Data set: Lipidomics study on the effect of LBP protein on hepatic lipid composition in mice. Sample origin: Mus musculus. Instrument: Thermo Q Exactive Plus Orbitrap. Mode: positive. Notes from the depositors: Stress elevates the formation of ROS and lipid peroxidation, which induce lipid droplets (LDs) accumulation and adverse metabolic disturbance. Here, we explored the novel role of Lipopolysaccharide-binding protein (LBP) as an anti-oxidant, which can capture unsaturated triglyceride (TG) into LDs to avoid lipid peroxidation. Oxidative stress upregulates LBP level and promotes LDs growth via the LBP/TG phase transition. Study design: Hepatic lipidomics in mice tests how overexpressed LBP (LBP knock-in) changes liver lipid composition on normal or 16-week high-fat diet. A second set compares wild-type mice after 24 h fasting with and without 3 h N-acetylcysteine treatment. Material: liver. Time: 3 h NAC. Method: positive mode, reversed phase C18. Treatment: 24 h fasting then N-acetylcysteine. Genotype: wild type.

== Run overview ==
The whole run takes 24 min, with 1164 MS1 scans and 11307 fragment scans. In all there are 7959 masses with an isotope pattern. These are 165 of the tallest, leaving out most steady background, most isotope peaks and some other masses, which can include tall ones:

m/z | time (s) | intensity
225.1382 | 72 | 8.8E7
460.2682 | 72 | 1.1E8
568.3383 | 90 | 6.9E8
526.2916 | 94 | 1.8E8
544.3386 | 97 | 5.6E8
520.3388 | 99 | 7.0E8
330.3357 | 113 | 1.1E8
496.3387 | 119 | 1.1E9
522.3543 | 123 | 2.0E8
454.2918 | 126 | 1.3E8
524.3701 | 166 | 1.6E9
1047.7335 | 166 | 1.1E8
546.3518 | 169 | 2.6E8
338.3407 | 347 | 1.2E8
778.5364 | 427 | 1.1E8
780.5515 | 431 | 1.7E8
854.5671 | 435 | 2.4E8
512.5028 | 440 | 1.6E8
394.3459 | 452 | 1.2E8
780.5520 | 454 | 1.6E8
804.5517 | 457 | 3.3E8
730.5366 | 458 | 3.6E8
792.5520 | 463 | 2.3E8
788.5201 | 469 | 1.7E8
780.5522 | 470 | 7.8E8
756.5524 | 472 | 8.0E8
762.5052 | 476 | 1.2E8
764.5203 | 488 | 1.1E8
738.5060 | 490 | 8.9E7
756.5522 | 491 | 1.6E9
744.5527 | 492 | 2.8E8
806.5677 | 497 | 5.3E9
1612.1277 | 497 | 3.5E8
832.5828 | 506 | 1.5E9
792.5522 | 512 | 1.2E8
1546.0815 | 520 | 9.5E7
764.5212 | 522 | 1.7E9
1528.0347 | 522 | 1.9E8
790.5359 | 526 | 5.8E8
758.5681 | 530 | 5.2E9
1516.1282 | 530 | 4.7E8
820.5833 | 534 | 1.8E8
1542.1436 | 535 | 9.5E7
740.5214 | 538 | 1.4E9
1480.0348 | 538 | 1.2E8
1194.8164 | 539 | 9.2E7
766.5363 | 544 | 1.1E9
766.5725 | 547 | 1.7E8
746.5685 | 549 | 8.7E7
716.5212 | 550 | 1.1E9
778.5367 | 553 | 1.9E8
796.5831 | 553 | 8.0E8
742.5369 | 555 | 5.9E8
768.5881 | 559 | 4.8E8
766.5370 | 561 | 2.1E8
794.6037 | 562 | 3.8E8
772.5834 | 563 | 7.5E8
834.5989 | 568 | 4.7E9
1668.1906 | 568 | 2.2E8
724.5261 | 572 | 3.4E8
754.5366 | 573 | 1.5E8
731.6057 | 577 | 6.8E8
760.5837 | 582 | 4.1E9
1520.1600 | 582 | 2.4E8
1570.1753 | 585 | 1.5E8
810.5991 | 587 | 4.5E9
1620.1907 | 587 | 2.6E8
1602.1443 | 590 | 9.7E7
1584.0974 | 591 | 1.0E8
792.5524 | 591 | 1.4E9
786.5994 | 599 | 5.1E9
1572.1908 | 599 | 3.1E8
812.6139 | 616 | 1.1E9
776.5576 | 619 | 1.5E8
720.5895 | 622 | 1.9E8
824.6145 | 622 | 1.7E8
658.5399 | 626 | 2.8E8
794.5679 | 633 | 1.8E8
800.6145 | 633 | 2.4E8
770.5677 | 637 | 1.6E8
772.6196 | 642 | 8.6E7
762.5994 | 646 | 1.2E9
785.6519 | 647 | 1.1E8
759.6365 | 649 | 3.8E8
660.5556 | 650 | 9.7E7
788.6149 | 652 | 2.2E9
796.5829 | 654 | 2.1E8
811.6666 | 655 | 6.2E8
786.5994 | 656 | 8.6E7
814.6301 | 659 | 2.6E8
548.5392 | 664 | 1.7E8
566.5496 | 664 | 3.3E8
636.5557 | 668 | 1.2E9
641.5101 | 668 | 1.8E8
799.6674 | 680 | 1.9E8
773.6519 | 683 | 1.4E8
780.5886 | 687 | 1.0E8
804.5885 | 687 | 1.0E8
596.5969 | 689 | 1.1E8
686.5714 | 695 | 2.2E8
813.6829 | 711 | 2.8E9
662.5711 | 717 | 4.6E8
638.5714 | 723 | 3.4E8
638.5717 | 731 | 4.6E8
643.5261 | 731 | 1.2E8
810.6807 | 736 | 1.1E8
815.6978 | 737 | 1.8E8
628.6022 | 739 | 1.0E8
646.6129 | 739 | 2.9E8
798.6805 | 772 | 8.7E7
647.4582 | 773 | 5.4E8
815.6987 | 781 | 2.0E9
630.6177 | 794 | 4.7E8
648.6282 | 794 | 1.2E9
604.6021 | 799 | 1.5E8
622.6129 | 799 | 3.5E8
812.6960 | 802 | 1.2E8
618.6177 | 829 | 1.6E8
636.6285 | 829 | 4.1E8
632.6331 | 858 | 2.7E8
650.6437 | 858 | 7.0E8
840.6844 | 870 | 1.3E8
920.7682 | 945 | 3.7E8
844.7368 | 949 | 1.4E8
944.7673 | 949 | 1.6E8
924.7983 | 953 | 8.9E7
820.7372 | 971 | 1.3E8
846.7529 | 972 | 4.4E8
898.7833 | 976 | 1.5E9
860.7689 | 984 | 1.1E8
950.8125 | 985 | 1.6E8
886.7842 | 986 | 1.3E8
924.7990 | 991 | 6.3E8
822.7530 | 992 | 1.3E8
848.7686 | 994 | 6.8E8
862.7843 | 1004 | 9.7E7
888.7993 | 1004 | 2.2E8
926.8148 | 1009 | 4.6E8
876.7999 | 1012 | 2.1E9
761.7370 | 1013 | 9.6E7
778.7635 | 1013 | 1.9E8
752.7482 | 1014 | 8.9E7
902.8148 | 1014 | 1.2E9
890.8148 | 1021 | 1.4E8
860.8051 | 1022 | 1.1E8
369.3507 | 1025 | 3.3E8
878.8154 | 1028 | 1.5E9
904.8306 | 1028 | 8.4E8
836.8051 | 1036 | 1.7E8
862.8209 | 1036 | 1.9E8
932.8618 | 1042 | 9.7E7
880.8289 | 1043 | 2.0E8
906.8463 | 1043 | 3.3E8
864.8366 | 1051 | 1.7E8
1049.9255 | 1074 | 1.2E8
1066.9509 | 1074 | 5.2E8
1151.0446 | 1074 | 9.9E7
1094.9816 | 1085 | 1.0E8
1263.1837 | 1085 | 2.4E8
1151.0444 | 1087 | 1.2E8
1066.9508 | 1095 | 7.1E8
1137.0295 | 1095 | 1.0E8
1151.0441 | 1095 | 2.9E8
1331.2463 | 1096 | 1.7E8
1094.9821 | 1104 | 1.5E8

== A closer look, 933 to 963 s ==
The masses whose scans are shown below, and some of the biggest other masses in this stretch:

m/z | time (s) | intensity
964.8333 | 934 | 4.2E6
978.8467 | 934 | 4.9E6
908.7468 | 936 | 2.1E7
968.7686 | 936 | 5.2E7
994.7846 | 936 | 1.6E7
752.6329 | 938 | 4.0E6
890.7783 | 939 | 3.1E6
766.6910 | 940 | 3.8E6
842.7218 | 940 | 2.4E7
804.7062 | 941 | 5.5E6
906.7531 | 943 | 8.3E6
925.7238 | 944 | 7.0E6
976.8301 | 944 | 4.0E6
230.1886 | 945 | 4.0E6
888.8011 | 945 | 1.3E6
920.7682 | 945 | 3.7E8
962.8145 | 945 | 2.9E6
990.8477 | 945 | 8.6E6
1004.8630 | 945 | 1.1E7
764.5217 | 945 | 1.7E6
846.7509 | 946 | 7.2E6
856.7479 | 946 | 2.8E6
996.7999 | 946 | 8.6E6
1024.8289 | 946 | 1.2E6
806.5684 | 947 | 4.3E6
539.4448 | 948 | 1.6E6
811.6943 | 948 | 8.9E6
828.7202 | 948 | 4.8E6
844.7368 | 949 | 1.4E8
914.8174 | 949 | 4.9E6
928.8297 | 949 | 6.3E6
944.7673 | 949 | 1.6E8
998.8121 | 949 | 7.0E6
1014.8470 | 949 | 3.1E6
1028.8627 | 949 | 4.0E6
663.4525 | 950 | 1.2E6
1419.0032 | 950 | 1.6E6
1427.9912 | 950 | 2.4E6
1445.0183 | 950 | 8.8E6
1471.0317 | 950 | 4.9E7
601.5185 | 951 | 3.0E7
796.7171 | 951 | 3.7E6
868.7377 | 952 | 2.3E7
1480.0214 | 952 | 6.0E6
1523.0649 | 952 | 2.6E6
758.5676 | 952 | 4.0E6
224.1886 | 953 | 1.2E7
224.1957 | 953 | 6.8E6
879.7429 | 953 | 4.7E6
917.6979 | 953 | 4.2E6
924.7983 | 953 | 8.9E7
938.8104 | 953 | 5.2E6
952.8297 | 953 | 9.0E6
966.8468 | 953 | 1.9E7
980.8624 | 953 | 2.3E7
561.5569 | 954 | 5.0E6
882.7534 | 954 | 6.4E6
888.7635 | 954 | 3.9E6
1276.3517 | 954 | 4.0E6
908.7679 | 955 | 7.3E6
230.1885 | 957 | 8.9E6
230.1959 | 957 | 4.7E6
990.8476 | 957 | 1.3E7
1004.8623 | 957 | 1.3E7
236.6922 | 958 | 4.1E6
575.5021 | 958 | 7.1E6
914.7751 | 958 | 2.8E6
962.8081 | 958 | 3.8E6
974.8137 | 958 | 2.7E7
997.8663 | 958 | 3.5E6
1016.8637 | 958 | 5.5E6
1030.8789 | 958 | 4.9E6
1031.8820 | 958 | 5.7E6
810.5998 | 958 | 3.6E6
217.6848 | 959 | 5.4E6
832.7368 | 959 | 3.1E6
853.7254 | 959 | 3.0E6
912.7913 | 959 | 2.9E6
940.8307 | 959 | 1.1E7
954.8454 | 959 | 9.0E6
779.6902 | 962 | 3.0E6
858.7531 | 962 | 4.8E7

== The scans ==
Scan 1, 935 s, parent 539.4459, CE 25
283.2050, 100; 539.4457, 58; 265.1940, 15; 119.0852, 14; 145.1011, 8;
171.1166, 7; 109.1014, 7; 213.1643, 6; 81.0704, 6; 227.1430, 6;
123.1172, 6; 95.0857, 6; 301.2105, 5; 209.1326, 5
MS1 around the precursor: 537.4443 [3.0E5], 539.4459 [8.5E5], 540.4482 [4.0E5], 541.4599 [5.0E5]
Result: Low-mass fragments fit 171.1166 C13H15+, 145.1011 C11H13+, 123.1172 C9H15+, 119.0852 C9H11+, 109.1014 C8H13+, 95.0857 C7H11+, 81.0704 C6H9+.

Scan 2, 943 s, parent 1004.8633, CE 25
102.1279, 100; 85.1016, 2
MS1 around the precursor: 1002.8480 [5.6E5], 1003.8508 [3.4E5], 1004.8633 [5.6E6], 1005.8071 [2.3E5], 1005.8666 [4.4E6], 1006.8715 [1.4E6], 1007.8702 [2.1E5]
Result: Best ion formula, uncertain: C65H114NO6+. Class: Glycerolipids.

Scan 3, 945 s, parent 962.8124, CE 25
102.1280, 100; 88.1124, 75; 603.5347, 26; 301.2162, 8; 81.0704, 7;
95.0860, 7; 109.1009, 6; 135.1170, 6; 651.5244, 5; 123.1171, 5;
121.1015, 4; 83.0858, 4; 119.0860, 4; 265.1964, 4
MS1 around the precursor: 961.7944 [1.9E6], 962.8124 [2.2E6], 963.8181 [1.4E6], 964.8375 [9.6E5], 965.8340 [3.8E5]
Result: Best ion formula, uncertain: C62H108NO6+.
Peak formulas, by exact mass: 603.5347: C39H71O4+ | 301.2162: C20H29O2+ | 135.1170: C10H15+ | 123.1171: C9H15+ | 121.1015: C9H13+ | 109.1009: C8H13+ | 95.0860: C7H11+ | 83.0858: C6H11+ | 81.0704: C6H9+

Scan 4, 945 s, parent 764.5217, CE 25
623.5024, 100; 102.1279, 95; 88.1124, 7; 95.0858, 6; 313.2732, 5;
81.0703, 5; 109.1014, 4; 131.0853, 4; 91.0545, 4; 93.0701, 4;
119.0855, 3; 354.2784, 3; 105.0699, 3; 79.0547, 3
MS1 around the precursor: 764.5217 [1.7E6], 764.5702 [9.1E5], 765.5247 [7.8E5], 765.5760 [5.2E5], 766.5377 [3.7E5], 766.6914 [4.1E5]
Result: Lipid: PE 38:6 (C43H74NO8P, [M+H]+). Only the total of carbons and double bonds is known.
Peak formulas, by exact mass: 313.2732: C19H37O3+ | 131.0853: C10H11+ | 109.1014: C8H13+ | 102.1279: C6H16N+ | 95.0858: C7H11+ | 88.1124: C5H14N+ | 81.0703: C6H9+

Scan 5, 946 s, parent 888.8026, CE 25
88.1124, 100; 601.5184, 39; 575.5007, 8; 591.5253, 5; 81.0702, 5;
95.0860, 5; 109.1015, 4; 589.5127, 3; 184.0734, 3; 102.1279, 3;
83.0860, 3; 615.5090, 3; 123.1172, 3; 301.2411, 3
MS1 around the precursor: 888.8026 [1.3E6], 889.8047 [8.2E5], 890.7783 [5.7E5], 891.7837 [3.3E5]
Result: The ion is C56H106NO6+. This scan alone may not settle the call.
Peak formulas, by exact mass: 601.5184: C39H69O4+ | 109.1015: C8H13+ | 95.0860: C7H11+ | 81.0702: C6H9+

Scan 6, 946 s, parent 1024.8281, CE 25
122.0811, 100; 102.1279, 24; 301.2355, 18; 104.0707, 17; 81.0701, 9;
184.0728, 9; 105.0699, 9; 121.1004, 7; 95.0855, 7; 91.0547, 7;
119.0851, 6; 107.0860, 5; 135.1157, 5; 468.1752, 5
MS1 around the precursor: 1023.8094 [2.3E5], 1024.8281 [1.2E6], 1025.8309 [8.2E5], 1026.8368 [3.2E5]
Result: Best ion formula, uncertain: C67H110NO6+. This scan alone may not settle the call.
Peak formulas, by exact mass: 121.1004: C9H13+ | 119.0851: C9H11+ | 107.0860: C8H11+ | 105.0699: C8H9+ | 95.0855: C7H11+ | 91.0547: C7H7+ | 81.0701: C6H9+

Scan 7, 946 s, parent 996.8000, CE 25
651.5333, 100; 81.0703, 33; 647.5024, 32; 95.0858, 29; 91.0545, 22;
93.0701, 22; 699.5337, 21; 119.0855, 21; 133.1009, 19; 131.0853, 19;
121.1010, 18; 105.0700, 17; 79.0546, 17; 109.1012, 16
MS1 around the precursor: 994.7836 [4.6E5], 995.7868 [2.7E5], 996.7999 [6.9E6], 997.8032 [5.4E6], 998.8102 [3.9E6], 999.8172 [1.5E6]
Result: [M+NH4]+ of TG 62:12, C65H102O6 (rule-based lipid annotation).
Peak formulas, by exact mass: 699.5337: C47H71O4+ | 651.5333: C43H71O4+ | 647.5024: C43H67O4+ | 133.1009: C10H13+ | 131.0853: C10H11+ | 121.1010: C9H13+ | 119.0855: C9H11+ | 109.1012: C8H13+ | 105.0700: C8H9+ | 95.0858: C7H11+ | 93.0701: C7H9+ | 91.0545: C7H7+ | 81.0703: C6H9+ | 79.0546: C6H7+

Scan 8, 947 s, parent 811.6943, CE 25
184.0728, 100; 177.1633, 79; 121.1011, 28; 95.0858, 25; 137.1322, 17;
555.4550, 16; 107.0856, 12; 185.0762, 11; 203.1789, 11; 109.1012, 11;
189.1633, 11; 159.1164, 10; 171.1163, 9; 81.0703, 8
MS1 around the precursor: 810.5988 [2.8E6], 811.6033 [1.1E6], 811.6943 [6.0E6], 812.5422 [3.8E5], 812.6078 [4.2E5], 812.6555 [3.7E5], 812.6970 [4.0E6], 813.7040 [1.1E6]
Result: Low-mass fragments fit 159.1164 C12H15+, 137.1322 C10H17+, 121.1011 C9H13+, 109.1012 C8H13+, 107.0856 C8H11+, 95.0858 C7H11+, 81.0703 C6H9+.

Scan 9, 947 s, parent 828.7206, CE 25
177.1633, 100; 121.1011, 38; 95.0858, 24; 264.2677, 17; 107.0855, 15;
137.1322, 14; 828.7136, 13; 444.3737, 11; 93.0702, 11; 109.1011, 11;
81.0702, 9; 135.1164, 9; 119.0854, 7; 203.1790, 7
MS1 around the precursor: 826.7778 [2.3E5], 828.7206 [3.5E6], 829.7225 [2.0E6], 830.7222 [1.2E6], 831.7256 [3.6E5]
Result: Low-mass fragments fit 137.1322 C10H17+, 135.1164 C10H15+, 121.1011 C9H13+, 119.0854 C9H11+, 109.1011 C8H13+, 107.0855 C8H11+, 95.0858 C7H11+, 93.0702 C7H9+, 81.0702 C6H9+.

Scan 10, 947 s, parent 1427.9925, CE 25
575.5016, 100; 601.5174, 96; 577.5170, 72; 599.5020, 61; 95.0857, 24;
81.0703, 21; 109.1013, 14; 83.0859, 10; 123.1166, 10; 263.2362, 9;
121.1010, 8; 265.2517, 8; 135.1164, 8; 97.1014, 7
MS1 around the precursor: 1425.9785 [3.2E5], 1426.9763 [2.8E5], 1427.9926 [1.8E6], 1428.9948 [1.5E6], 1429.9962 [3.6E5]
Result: The ion is C79H145O17P2+. Some main peaks are unassigned, so the spectrum may be mixed.

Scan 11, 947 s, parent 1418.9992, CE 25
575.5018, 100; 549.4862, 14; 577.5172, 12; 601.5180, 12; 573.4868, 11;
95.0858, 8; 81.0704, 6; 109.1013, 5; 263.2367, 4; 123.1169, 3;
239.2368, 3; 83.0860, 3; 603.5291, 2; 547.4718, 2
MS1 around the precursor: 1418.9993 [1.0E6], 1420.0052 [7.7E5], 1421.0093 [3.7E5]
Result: The ion is C77H146NO17P2+. Some main peaks are unassigned, so the spectrum may be mixed.

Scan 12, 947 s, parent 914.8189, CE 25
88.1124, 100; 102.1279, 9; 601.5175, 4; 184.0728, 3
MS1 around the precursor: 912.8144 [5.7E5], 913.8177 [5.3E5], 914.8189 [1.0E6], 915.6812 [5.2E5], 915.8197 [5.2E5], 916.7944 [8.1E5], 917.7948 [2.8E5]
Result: Best ion formula, uncertain: C58H108NO6+.
Peak formulas, by exact mass: 601.5175: C39H69O4+

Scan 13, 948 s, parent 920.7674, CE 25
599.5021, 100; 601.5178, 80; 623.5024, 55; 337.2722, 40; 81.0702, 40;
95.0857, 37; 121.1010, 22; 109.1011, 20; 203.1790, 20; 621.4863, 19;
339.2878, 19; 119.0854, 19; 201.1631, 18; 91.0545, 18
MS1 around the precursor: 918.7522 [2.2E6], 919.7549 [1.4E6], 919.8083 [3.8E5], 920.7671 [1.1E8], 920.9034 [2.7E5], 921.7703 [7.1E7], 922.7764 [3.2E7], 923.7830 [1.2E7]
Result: The ion is C57H103NNaO6+. Another ion of the same compound would help confirm this.
Peak formulas, by exact mass: 621.4863: C39H66NaO4+ | 339.2878: C19H40NaO3+ | 337.2722: C19H38NaO3+ | 203.1790: C15H23+ | 121.1010: C9H13+ | 119.0854: C9H11+ | 109.1011: C8H13+ | 95.0857: C7H11+ | 91.0545: C7H7+ | 81.0702: C6H9+

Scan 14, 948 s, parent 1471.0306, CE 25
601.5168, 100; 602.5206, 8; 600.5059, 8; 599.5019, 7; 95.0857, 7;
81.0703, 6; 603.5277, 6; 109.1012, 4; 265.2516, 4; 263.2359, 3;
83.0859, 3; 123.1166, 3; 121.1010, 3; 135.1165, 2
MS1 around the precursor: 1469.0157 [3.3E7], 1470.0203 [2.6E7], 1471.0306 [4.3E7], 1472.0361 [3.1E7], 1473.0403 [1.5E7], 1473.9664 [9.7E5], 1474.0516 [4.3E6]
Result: The ion is C81H150NO17P2+. Some main peaks are unassigned, so the spectrum may be mixed.

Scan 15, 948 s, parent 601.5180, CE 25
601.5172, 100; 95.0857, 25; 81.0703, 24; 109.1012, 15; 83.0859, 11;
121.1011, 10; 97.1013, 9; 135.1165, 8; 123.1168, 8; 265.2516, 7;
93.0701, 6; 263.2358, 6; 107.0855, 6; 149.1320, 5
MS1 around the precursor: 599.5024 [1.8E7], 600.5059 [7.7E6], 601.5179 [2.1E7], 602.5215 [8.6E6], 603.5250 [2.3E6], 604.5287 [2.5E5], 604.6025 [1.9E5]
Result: C39H69O4+; most likely C39H70O5 as [M+H-H2O]+. No structure assigned. Class: Glycerolipids.
Peak formulas, by exact mass: 601.5172: precursor | 149.1320: C11H17+ | 135.1165: C10H15+ | 123.1168: C9H15+ | 121.1011: C9H13+ | 109.1012: C8H13+ | 107.0855: C8H11+ | 97.1013: C7H13+ | 95.0857: C7H11+ | 93.0701: C7H9+ | 83.0859: C6H11+ | 81.0703: C6H9+

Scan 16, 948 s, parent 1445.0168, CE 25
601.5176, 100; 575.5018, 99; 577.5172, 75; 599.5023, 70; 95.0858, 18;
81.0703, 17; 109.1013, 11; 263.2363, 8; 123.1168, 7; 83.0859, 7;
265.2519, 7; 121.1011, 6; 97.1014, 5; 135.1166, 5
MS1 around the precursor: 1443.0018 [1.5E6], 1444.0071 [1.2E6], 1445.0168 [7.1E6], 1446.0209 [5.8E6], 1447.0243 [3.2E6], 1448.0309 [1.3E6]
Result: Best ion formula, uncertain: C79H148NO17P2+. Some main peaks are unassigned, so the spectrum may be mixed.

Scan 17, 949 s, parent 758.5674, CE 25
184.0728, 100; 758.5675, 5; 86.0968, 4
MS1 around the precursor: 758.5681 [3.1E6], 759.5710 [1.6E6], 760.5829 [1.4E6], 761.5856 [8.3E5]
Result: Lipid PC 34:2 (C42H80NO8P, [M+H]+); chains and positions are not fixed.
Peak formulas, by exact mass: 758.5675: precursor | 184.0728: C5H15NO4P+

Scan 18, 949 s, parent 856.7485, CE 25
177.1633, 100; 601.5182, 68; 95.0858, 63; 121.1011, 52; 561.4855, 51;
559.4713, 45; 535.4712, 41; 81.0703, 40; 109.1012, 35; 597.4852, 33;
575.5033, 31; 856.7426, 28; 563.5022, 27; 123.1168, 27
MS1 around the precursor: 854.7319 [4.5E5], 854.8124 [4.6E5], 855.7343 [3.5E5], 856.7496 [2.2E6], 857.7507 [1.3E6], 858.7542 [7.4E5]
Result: Low-mass fragments fit 123.1168 C9H15+, 121.1011 C9H13+, 109.1012 C8H13+, 95.0858 C7H11+, 81.0703 C6H9+.

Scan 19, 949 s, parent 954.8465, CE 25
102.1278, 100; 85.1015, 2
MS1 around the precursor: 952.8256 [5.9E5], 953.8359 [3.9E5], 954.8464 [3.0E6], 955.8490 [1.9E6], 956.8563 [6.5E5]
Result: The ion is C61H112NO6+.

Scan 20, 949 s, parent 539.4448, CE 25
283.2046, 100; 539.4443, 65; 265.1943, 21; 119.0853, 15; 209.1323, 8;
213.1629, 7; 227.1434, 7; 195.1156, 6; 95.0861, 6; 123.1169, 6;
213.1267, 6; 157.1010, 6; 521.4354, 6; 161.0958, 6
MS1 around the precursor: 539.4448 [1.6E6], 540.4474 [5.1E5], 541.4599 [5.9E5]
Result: Best ion formula, uncertain: C36H59O3+.

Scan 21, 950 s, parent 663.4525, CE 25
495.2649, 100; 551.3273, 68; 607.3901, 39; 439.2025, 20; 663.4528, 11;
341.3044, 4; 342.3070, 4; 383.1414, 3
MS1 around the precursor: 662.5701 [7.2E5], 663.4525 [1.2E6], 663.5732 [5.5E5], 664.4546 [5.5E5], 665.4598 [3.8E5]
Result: Putatively Tris(2,4-di-tert-butylphenyl)phosphate (C42H63O4P, [M+H]+): CC(C)(C)c1ccc(OP(=O)(Oc2ccc(C(C)(C)C)cc2C(C)(C)C)Oc2ccc(C(C)(C)C)cc2C(C)(C)C)c(C(C)(C)C)c1.
Peak formulas, by exact mass: 663.4528: precursor | 607.3901: C38H56O4P+ loss of C4H8 | 551.3273: C34H48O4P+ | 495.2649: C30H40O4P+ | 439.2025: C26H32O4P+ | 383.1414: C22H24O4P+

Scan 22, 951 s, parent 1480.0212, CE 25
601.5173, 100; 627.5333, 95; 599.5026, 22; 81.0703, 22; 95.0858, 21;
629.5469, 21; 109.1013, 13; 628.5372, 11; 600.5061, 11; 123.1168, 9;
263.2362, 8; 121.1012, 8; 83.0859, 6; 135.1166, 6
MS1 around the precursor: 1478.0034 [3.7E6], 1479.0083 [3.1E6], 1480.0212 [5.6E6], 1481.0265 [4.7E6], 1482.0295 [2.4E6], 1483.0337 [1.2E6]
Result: Best ion formula, uncertain: C83H149O17P2+. Some main peaks are unassigned, so the spectrum may be mixed.

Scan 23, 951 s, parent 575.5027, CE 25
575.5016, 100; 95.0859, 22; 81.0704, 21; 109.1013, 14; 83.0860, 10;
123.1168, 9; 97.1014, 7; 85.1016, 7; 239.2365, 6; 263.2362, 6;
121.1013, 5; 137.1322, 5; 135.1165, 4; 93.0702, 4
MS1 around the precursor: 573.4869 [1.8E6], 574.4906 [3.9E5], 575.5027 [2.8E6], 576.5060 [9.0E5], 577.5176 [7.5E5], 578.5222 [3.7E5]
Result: The ion is C37H67O4+.
Peak formulas, by exact mass: 575.5016: precursor | 263.2362: C18H31O+ | 239.2365: C16H31O+ | 137.1322: C10H17+ | 135.1165: C10H15+ | 123.1168: C9H15+ | 121.1013: C9H13+ | 109.1013: C8H13+ | 97.1014: C7H13+ | 95.0859: C7H11+ | 93.0702: C7H9+ | 85.1016: C6H13+ | 83.0860: C6H11+ | 81.0704: C6H9+

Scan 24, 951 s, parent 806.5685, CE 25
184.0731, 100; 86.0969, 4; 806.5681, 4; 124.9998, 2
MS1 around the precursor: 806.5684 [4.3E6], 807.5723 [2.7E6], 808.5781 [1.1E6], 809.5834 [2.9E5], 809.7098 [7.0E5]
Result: Lipid PC 38:6 (C46H80NO8P, [M+H]+); chains and positions are not fixed.
Peak formulas, by exact mass: 806.5681: precursor | 184.0731: C5H15NO4P+ | 86.0969: C5H12N+

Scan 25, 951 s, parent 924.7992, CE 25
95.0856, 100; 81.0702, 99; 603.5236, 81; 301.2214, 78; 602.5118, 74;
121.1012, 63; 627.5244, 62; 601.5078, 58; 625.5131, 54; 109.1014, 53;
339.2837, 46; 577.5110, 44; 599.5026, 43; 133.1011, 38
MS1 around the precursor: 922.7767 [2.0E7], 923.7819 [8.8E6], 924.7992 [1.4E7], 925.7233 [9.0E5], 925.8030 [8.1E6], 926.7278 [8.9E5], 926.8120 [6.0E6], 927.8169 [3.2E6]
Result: The ion is C59H106NO6+.
Peak formulas, by exact mass: 627.5244: C40H69NO4+• | 603.5236: C38H69NO4+• | 601.5078: C38H67NO4+• | 599.5026: C39H67O4+ | 133.1011: C10H13+ | 121.1012: C9H13+ | 109.1014: C8H13+ | 95.0856: C7H11+ | 81.0702: C6H9+

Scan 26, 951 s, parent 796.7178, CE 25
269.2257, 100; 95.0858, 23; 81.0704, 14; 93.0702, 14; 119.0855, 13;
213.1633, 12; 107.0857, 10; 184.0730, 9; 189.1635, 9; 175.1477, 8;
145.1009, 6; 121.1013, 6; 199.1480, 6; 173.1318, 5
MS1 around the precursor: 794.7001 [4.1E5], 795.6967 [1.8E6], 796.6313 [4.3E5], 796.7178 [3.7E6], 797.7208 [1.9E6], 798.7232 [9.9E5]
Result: Low-mass fragments fit 145.1009 C11H13+, 121.1013 C9H13+, 119.0855 C9H11+, 107.0857 C8H11+, 95.0858 C7H11+, 93.0702 C7H9+, 81.0704 C6H9+.

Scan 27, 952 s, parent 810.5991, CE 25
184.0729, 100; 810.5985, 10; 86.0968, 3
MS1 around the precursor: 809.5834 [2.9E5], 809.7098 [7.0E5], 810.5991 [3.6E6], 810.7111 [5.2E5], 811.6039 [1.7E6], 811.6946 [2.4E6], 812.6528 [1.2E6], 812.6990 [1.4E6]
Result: C46H85NO8P+; most likely C46H84NO8P as [M+H]+. No structure assigned.
Peak formulas, by exact mass: 810.5985: precursor | 184.0729: C5H15NO4P+

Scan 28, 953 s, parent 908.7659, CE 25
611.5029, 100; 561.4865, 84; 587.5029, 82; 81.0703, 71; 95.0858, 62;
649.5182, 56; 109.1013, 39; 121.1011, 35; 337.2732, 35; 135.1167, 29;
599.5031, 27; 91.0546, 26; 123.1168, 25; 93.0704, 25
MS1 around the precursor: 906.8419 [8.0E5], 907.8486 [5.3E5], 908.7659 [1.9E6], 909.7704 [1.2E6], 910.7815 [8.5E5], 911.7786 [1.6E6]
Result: [M+NH4]+ of TG 55:7, C58H98O6 (rule-based lipid annotation).
Peak formulas, by exact mass: 649.5182: C43H69O4+ | 611.5029: C40H67O4+ | 599.5031: C39H67O4+ | 587.5029: C38H67O4+ | 561.4865: C36H65O4+ | 337.2732: C21H37O3+ | 135.1167: C10H15+ | 123.1168: C9H15+ | 121.1011: C9H13+ | 109.1013: C8H13+ | 95.0858: C7H11+ | 93.0704: C7H9+ | 91.0546: C7H7+ | 81.0703: C6H9+

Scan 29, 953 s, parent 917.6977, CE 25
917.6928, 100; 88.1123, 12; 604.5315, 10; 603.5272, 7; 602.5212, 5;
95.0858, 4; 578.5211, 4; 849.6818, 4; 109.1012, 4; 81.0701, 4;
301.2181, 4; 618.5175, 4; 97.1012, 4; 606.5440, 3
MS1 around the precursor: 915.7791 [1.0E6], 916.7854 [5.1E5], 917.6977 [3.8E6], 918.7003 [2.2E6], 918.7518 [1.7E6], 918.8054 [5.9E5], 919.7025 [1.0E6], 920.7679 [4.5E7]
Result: Low-mass fragments fit 109.1012 C8H13+, 97.1012 C7H13+, 95.0858 C7H11+, 88.1123 C5H14N+, 81.0701 C6H9+.

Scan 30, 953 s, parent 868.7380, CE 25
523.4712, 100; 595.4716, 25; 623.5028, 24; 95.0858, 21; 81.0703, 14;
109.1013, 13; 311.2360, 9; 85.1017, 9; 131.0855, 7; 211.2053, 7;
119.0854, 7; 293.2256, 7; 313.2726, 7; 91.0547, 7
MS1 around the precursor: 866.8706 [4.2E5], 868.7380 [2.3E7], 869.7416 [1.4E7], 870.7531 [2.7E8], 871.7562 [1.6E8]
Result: [M+NH4]+ of TG 52:6, C55H94O6 (rule-based lipid annotation).
Peak formulas, by exact mass: 623.5028: C41H67O4+ | 595.4716: C39H63O4+ | 523.4712: C33H63O4+ | 293.2256: C22H29+ | 211.2053: C14H27O+ | 131.0855: C10H11+ | 119.0854: C9H11+ | 109.1013: C8H13+ | 95.0858: C7H11+ | 91.0547: C7H7+ | 85.1017: C6H13+ | 81.0703: C6H9+

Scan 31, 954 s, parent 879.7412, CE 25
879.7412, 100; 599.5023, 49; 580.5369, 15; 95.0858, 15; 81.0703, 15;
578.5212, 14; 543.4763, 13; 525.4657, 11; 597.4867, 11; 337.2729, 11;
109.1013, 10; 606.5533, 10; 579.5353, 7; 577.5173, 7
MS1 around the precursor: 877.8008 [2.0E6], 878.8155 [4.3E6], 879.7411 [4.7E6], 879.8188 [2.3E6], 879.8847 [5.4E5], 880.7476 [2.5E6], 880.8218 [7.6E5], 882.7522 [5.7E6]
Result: Best ion formula, uncertain: C57H99O6+.
Peak formulas, by exact mass: 879.7412: precursor | 599.5023: C39H67O4+ | 597.4867: C39H65O4+ | 579.5353: C37H71O4+ | 543.4763: C36H63O3+ | 525.4657: C36H61O2+ | 337.2729: C21H37O3+ | 109.1013: C8H13+ | 95.0858: C7H11+ | 81.0703: C6H9+

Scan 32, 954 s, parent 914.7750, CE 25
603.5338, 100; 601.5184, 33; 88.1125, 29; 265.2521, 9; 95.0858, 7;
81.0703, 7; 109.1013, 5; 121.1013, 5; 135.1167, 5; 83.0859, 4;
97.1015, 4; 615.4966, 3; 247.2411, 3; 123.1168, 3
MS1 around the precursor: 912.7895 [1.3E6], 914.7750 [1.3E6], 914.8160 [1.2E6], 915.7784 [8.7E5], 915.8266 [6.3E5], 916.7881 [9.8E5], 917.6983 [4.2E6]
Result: The ion is C57H104NO7+.
Peak formulas, by exact mass: 603.5338: C39H71O4+ | 601.5184: C39H69O4+ | 265.2521: C18H33O+ | 135.1167: C10H15+ | 121.1013: C9H13+ | 109.1013: C8H13+ | 97.1015: C7H13+ | 95.0858: C7H11+ | 83.0859: C6H11+ | 81.0703: C6H9+

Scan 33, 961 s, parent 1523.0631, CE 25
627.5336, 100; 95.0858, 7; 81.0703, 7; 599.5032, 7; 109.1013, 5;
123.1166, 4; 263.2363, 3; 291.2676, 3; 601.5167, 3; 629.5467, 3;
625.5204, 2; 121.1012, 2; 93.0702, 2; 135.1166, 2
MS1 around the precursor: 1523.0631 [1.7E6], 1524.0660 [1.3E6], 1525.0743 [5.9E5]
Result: Best ion formula, uncertain: C85H154NO17P2+. Some main peaks are unassigned, so the spectrum may be mixed.

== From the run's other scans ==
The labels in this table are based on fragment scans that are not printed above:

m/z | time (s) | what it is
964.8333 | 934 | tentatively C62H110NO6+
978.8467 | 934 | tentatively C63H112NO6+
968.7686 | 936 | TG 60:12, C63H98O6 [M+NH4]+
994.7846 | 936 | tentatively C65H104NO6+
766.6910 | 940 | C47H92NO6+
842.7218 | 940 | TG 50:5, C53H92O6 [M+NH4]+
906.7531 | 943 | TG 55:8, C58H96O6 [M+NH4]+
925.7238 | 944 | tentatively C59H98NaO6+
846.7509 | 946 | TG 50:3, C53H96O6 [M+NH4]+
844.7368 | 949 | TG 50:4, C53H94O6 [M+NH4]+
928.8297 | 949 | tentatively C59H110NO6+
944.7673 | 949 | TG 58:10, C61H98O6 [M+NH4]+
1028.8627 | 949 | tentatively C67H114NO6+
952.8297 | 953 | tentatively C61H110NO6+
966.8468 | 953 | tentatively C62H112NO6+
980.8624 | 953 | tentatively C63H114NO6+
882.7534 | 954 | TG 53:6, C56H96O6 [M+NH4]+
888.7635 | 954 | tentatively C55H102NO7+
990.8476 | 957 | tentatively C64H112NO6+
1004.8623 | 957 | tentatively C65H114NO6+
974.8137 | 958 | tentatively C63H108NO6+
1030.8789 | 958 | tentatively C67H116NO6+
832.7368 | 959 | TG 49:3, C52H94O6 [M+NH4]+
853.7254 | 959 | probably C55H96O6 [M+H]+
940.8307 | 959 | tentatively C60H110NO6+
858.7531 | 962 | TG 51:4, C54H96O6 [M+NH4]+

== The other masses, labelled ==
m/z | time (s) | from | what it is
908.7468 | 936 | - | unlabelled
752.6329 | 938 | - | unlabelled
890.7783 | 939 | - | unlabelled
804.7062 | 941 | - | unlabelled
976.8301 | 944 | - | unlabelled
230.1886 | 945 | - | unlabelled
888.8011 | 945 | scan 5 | probably C56H106NO6+
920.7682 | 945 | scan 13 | probably C57H103NNaO6+
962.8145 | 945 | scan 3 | tentatively C62H108NO6+
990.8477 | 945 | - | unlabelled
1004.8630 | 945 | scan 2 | tentatively C65H114NO6+
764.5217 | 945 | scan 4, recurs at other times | PE 38:6, C43H74NO8P [M+H]+ (perhaps background, or a peak's tail)
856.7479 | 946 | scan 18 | unlabelled
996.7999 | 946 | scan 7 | TG 62:12, C65H102O6 [M+NH4]+
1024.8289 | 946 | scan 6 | tentatively C67H110NO6+
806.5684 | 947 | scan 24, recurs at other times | PC 38:6, C46H80NO8P [M+H]+ (perhaps background, or a peak's tail)
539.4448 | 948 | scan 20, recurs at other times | tentatively C36H59O3+ (perhaps background, or a peak's tail)
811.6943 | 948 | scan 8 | unlabelled
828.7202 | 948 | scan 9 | unlabelled
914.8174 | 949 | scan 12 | tentatively C58H108NO6+
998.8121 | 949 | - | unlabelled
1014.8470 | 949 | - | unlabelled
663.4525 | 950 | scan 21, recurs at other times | putatively Tris(2,4-di-tert-butylphenyl)phosphate, C42H63O4P [M+H]+, usually a lab contaminant (perhaps background, or a peak's tail)
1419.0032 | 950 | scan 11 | probably C77H146NO17P2+ (the spectrum may be mixed)
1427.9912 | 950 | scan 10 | probably C79H145O17P2+ (the spectrum may be mixed)
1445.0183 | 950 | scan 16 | tentatively C79H148NO17P2+ (the spectrum may be mixed)
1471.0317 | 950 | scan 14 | probably C81H150NO17P2+ (the spectrum may be mixed)
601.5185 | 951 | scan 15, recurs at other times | probably C39H70O5 [M+H-H2O]+ (perhaps background, or a peak's tail)
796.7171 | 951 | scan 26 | unlabelled
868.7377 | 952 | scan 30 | TG 52:6, C55H94O6 [M+NH4]+
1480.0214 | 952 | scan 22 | tentatively C83H149O17P2+ (the spectrum may be mixed)
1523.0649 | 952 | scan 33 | tentatively C85H154NO17P2+ (the spectrum may be mixed)
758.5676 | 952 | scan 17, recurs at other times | PC 34:2, C42H80NO8P [M+H]+ (perhaps background, or a peak's tail)
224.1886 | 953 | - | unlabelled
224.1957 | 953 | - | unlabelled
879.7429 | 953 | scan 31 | tentatively C57H99O6+
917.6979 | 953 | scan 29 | unlabelled
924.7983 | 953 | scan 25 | C59H106NO6+
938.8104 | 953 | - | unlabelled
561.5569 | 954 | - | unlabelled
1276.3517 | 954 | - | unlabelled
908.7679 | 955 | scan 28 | TG 55:7, C58H98O6 [M+NH4]+
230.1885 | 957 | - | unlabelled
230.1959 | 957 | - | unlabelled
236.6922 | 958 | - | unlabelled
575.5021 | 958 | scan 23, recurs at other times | C37H67O4+ (perhaps background, or a peak's tail)
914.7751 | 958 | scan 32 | C57H104NO7+
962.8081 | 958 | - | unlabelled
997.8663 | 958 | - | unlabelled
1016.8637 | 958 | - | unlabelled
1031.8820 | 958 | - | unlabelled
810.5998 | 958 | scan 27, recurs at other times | probably C46H84NO8P [M+H]+ (perhaps background, or a peak's tail)
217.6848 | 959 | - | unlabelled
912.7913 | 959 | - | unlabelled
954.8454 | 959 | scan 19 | C61H112NO6+
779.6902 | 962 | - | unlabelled